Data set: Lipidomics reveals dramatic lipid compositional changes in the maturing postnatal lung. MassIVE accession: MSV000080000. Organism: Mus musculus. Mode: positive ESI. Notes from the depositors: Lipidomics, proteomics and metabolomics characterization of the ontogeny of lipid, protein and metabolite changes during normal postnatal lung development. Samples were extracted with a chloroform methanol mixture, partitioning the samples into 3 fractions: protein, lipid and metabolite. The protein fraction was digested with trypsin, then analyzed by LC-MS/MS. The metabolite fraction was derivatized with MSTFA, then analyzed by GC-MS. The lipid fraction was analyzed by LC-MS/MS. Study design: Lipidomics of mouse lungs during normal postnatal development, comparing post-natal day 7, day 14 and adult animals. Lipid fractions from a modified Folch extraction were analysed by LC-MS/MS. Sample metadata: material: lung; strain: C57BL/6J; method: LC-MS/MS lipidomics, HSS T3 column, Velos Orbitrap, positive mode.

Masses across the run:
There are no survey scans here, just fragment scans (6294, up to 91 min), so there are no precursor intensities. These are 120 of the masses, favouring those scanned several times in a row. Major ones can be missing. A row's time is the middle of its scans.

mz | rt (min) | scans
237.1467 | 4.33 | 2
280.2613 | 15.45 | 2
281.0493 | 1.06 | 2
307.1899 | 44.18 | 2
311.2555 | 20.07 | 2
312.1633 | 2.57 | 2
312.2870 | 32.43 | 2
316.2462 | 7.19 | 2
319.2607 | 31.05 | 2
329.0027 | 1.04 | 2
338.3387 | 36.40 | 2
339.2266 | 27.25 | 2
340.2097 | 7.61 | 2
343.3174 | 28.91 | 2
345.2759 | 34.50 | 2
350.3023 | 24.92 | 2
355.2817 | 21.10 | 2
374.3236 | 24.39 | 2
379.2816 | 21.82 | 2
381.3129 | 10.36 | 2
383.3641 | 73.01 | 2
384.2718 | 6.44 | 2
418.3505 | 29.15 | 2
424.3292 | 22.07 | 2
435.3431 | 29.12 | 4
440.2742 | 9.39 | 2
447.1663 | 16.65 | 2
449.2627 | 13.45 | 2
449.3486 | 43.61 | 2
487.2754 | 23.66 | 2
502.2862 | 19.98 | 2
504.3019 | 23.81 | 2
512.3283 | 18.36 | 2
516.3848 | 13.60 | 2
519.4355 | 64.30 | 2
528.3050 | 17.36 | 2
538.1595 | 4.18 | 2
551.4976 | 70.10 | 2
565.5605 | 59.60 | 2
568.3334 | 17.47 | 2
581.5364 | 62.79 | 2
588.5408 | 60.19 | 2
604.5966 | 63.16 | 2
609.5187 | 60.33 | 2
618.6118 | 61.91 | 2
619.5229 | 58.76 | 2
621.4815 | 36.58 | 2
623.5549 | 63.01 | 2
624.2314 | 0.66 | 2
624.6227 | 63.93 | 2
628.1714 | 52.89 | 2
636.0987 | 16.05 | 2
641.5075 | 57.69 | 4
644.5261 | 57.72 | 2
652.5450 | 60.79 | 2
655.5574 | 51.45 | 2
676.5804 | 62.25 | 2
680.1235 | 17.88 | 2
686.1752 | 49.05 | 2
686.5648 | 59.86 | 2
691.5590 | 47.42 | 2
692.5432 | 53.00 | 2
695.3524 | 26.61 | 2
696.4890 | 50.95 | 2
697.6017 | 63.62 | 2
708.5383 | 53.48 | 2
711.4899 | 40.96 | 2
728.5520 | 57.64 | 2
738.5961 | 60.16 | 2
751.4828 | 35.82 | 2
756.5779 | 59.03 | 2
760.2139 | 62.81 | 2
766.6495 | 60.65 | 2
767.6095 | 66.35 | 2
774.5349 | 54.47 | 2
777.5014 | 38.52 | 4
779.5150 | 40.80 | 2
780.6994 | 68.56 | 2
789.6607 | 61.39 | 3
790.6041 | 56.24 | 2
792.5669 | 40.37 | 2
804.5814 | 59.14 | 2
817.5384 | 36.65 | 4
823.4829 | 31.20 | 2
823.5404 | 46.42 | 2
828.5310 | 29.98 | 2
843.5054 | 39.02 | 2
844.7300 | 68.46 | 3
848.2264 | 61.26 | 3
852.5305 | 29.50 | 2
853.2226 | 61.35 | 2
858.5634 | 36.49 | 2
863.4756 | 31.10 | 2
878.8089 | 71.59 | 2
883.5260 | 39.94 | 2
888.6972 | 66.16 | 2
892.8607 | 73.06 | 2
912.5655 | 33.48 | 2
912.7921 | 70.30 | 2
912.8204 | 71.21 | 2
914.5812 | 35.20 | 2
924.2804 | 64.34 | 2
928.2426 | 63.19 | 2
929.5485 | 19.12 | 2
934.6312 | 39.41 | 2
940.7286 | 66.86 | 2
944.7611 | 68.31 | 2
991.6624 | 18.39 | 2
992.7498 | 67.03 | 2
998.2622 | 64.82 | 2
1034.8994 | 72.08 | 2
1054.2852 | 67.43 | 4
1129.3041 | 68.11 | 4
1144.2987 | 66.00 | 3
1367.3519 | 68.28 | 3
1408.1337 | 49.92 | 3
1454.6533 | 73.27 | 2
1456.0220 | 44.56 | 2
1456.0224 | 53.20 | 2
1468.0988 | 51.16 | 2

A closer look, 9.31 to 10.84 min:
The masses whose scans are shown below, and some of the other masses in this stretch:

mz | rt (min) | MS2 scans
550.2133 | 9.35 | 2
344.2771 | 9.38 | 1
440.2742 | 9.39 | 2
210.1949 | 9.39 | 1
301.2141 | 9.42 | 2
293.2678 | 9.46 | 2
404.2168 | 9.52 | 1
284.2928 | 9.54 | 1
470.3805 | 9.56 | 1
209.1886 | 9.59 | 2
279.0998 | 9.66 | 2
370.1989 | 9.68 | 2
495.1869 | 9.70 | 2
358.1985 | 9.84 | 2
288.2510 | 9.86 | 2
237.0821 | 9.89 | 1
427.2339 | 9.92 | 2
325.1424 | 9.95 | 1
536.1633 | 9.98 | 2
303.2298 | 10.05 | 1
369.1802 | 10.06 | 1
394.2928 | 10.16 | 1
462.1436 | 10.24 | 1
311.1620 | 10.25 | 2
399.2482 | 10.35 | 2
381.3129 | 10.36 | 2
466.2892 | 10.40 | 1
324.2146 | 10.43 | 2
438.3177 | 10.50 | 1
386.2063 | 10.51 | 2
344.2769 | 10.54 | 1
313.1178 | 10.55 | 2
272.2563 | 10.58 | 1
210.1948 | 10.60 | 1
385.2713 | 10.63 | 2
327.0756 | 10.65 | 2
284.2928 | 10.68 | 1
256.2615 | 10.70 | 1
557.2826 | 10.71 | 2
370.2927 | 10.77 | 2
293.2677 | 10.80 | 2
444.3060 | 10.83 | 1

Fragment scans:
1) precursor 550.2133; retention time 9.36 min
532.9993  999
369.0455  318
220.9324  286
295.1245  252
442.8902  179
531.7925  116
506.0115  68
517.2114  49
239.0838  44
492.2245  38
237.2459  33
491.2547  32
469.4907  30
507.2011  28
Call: Reads as siloxane background ion. A better scan would help confirm this.

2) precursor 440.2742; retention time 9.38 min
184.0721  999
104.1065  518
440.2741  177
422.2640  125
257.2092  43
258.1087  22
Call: Assigned ions: 184.0721 C5H15NO4P+, 104.1065 C5H14NO+. Level 3: LPC 12:0 | C20H42NO7P | [M+H]+.

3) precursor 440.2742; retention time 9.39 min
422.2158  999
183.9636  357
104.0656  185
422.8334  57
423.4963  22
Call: The ion is C20H43NO7P+. A better scan would help confirm this. Much of the strong signal is not assigned to this ion.

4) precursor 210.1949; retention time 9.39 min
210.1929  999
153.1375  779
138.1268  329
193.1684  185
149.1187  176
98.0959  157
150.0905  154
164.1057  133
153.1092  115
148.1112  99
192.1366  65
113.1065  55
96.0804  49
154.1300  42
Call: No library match. Formula candidates: C12H24N3+ 0.88. If right, neutral C12H23N3, [M+H]+. If C12H24N3+: assigned ions: 153.1375 C9H17N2+, 138.1268 C9H16N+. Losses from the precursor: NH3 to 193.1684.

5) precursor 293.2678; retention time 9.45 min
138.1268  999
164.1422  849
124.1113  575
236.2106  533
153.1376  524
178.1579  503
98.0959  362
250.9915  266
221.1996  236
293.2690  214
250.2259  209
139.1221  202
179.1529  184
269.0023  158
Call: Fragment formulas: 236.2106 C14H26N3+, 178.1579 C12H20N+, 164.1422 C11H18N+, 153.1376 C9H17N2+, 138.1268 C9H16N+, 124.1113 C8H14N+. Likely formula C17H32N4 ([M+H]+, ion C17H33N4+).

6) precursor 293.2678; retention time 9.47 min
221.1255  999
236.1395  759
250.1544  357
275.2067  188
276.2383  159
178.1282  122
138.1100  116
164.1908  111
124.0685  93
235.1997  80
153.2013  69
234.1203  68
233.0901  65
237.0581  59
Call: The ion is C17H33N4+. A better scan would help confirm this. Much of the strong signal is not assigned to this ion.

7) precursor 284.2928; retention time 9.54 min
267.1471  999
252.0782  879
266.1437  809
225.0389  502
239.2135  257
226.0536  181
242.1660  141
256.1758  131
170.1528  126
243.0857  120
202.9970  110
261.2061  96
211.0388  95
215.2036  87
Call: Best ion formula, uncertain: C18H38NO+. Much of the strong signal is not assigned to this ion.

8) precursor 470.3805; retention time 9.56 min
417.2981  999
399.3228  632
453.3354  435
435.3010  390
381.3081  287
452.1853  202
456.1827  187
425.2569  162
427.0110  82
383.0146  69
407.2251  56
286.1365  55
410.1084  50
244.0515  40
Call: Best ion formula, uncertain: C27H52NO5+. Much of the strong signal is not assigned to this ion.

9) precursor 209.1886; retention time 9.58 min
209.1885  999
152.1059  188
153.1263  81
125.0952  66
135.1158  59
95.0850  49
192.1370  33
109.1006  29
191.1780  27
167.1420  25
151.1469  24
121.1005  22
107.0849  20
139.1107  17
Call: Assigned product ions: 153.1263 C10H17O+, 135.1158 C10H15+, 125.0952 C8H13O+. Likely formula C14H24O ([M+H]+, ion C14H25O+).

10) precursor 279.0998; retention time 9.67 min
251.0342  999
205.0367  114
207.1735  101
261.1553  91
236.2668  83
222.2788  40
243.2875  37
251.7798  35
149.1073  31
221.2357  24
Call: The ion is C18H15O3+. A better scan would help confirm this. Much of the strong signal is not assigned to this ion.

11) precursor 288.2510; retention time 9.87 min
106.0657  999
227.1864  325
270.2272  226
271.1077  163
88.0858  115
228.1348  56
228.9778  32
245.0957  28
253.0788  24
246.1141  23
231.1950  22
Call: Best ion formula, uncertain: C16H34NO3+.

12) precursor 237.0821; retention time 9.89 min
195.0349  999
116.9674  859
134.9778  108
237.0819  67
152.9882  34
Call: Reads as inorganic or metal-containing ion.

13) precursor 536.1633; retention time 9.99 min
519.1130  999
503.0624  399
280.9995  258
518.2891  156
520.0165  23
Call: Reads as siloxane background ion. A better scan would help confirm this.

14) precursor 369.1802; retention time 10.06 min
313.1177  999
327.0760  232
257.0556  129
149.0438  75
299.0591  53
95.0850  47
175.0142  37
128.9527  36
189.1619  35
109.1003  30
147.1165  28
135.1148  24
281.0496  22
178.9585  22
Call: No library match. Formula candidates: C19H30O5P+ 0.44. Losses from the precursor: C4H8 to 313.1177.

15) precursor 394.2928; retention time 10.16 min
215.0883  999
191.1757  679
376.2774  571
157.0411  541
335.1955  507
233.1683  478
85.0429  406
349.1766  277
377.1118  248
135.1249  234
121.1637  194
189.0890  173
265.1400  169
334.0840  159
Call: Best ion formula, uncertain: C23H40NO4+. A better scan would help confirm this. Much of the strong signal is not assigned to this ion.

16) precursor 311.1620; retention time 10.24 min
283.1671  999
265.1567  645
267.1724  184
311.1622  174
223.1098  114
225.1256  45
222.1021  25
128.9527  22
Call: Fragments: 283.1671 C19H23O2+, 267.1724 C19H23O+, 265.1567 C19H21O+. The ion is C20H23O3+.

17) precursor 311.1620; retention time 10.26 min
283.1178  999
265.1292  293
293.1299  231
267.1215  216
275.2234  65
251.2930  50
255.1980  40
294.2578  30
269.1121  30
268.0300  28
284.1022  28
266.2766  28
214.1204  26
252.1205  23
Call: The ion is C20H23O3+. A better scan would help confirm this. Much of the strong signal is not assigned to this ion.

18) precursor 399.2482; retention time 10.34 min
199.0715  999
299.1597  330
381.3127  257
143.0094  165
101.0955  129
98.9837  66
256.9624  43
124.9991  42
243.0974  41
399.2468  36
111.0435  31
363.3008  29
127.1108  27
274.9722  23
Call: Fragments: 299.1597 C12H28O6P+, 199.0715 C6H16O5P+, 143.0094 C2H8O5P+, 124.9991 C2H6O4P+, 101.0955 C6H13O+, 98.9837 H4O4P+. Formula C18H39O7P, ion [M+H]+. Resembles Tri(butoxyethyl)phosphate (CCCCOCCOP(=O)(OCCOCCCC)OCCOCCCC) but not peak for peak; possibly an isomer. Belongs to Organic acids and derivatives > Organic phosphoric acids and derivatives.

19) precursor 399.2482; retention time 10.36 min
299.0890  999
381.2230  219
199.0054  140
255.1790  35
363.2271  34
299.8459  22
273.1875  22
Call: The ion is C18H40O7P+. A better scan would help confirm this. Much of the strong signal is not assigned to this ion.

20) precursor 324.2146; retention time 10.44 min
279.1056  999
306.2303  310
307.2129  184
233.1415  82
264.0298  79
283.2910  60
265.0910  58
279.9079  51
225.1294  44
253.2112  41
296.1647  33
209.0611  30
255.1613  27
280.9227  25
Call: Best ion formula, uncertain: C18H30NO4+. Much of the strong signal is not assigned to this ion.

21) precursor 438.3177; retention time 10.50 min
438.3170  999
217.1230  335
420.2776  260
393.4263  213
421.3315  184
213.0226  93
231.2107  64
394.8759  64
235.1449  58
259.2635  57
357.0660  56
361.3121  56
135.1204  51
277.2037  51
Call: Best ion formula, uncertain: C25H44NO5+. A better scan would help confirm this.

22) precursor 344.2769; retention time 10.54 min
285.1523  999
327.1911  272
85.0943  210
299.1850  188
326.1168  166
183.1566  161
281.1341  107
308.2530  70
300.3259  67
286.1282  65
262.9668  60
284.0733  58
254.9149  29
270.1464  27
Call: The ion is C19H38NO4+. A better scan would help confirm this. Much of the strong signal is not assigned to this ion.

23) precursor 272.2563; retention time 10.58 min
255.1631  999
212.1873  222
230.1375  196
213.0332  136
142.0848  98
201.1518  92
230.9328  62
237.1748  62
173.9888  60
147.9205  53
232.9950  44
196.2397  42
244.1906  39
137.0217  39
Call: Best ion formula, uncertain: C16H34NO2+. Much of the strong signal is not assigned to this ion.

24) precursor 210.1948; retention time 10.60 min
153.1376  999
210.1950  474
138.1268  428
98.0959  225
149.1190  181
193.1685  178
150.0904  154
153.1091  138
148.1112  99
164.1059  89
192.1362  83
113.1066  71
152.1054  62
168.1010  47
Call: Assigned ions: 193.1685 C12H21N2+, 153.1376 C9H17N2+, 138.1268 C9H16N+, 98.0959 C6H12N+. Likely formula C12H23N3 ([M+H]+, ion C12H24N3+).

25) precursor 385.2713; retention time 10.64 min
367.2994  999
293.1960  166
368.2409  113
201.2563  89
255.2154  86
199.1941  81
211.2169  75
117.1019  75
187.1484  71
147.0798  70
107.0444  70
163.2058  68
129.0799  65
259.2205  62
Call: Best ion formula, uncertain: C25H37O3+. A better scan would help confirm this. Much of the strong signal is not assigned to this ion.

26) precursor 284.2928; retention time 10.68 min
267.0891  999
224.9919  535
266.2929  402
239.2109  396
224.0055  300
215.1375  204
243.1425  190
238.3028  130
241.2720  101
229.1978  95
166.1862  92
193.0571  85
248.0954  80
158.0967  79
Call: Best ion formula, uncertain: C18H38NO+. Much of the strong signal is not assigned to this ion.

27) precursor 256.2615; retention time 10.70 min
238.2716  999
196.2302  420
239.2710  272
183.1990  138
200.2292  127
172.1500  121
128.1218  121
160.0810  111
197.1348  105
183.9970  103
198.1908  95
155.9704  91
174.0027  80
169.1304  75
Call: Best ion formula, uncertain: C16H34NO+. Much of the strong signal is not assigned to this ion.

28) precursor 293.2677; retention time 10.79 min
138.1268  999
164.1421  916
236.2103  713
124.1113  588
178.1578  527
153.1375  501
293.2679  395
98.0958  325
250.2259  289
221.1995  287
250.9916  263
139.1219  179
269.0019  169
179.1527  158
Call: Fragments: 164.1421 C11H18N+, 138.1268 C9H16N+. Likely formula C17H32N4 ([M+H]+, ion C17H33N4+).

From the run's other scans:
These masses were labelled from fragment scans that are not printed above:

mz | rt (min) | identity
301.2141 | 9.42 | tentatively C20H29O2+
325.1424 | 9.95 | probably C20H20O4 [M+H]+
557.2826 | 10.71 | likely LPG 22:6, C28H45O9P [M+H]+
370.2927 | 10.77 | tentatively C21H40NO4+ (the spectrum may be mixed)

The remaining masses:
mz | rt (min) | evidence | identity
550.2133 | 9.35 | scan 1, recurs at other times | probably a siloxane background ion (perhaps background, or a peak's tail)
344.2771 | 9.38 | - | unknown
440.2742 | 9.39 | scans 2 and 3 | LPC 12:0, C20H42NO7P [M+H]+
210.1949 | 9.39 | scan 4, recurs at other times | unknown (perhaps background, or a peak's tail)
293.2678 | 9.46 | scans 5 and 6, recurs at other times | probably C17H32N4 [M+H]+ (perhaps background, or a peak's tail)
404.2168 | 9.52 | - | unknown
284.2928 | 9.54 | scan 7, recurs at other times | tentatively C18H38NO+ (the spectrum may be mixed) (perhaps background, or a peak's tail)
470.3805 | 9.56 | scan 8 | tentatively C27H52NO5+ (the spectrum may be mixed)
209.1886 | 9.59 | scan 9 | probably C14H24O [M+H]+
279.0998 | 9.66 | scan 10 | probably C18H15O3+ (the spectrum may be mixed)
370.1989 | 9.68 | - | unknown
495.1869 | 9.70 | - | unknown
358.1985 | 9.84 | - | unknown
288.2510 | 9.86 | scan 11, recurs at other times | tentatively C16H34NO3+ (perhaps background, or a peak's tail)
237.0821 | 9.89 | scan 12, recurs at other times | probably an inorganic or metal-containing ion (perhaps background, or a peak's tail)
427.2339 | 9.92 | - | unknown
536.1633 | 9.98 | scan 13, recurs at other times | probably a siloxane background ion (perhaps background, or a peak's tail)
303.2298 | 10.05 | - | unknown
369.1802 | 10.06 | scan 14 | unknown
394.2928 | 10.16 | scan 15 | tentatively C23H40NO4+ (the spectrum may be mixed)
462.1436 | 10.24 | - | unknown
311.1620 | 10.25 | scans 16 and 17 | C20H23O3+
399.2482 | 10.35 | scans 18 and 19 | tentatively Tri(butoxyethyl)phosphate or an isomer, C18H39O7P [M+H]+, usually a lab contaminant
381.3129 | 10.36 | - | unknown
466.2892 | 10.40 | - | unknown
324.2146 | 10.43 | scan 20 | tentatively C18H30NO4+ (the spectrum may be mixed)
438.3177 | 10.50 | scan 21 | tentatively C25H44NO5+
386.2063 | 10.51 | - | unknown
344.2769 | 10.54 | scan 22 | probably C19H38NO4+ (the spectrum may be mixed)
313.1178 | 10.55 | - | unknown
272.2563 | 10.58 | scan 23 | tentatively C16H34NO2+ (the spectrum may be mixed)
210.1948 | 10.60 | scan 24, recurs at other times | probably C12H23N3 [M+H]+ (perhaps background, or a peak's tail)
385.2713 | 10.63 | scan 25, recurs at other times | tentatively C25H37O3+ (the spectrum may be mixed) (perhaps background, or a peak's tail)
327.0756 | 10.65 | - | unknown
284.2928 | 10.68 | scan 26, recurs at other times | tentatively C18H38NO+ (the spectrum may be mixed) (perhaps background, or a peak's tail)
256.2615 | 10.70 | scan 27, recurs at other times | tentatively C16H34NO+ (the spectrum may be mixed) (perhaps background, or a peak's tail)
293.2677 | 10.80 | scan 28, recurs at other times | probably C17H32N4 [M+H]+ (perhaps background, or a peak's tail)
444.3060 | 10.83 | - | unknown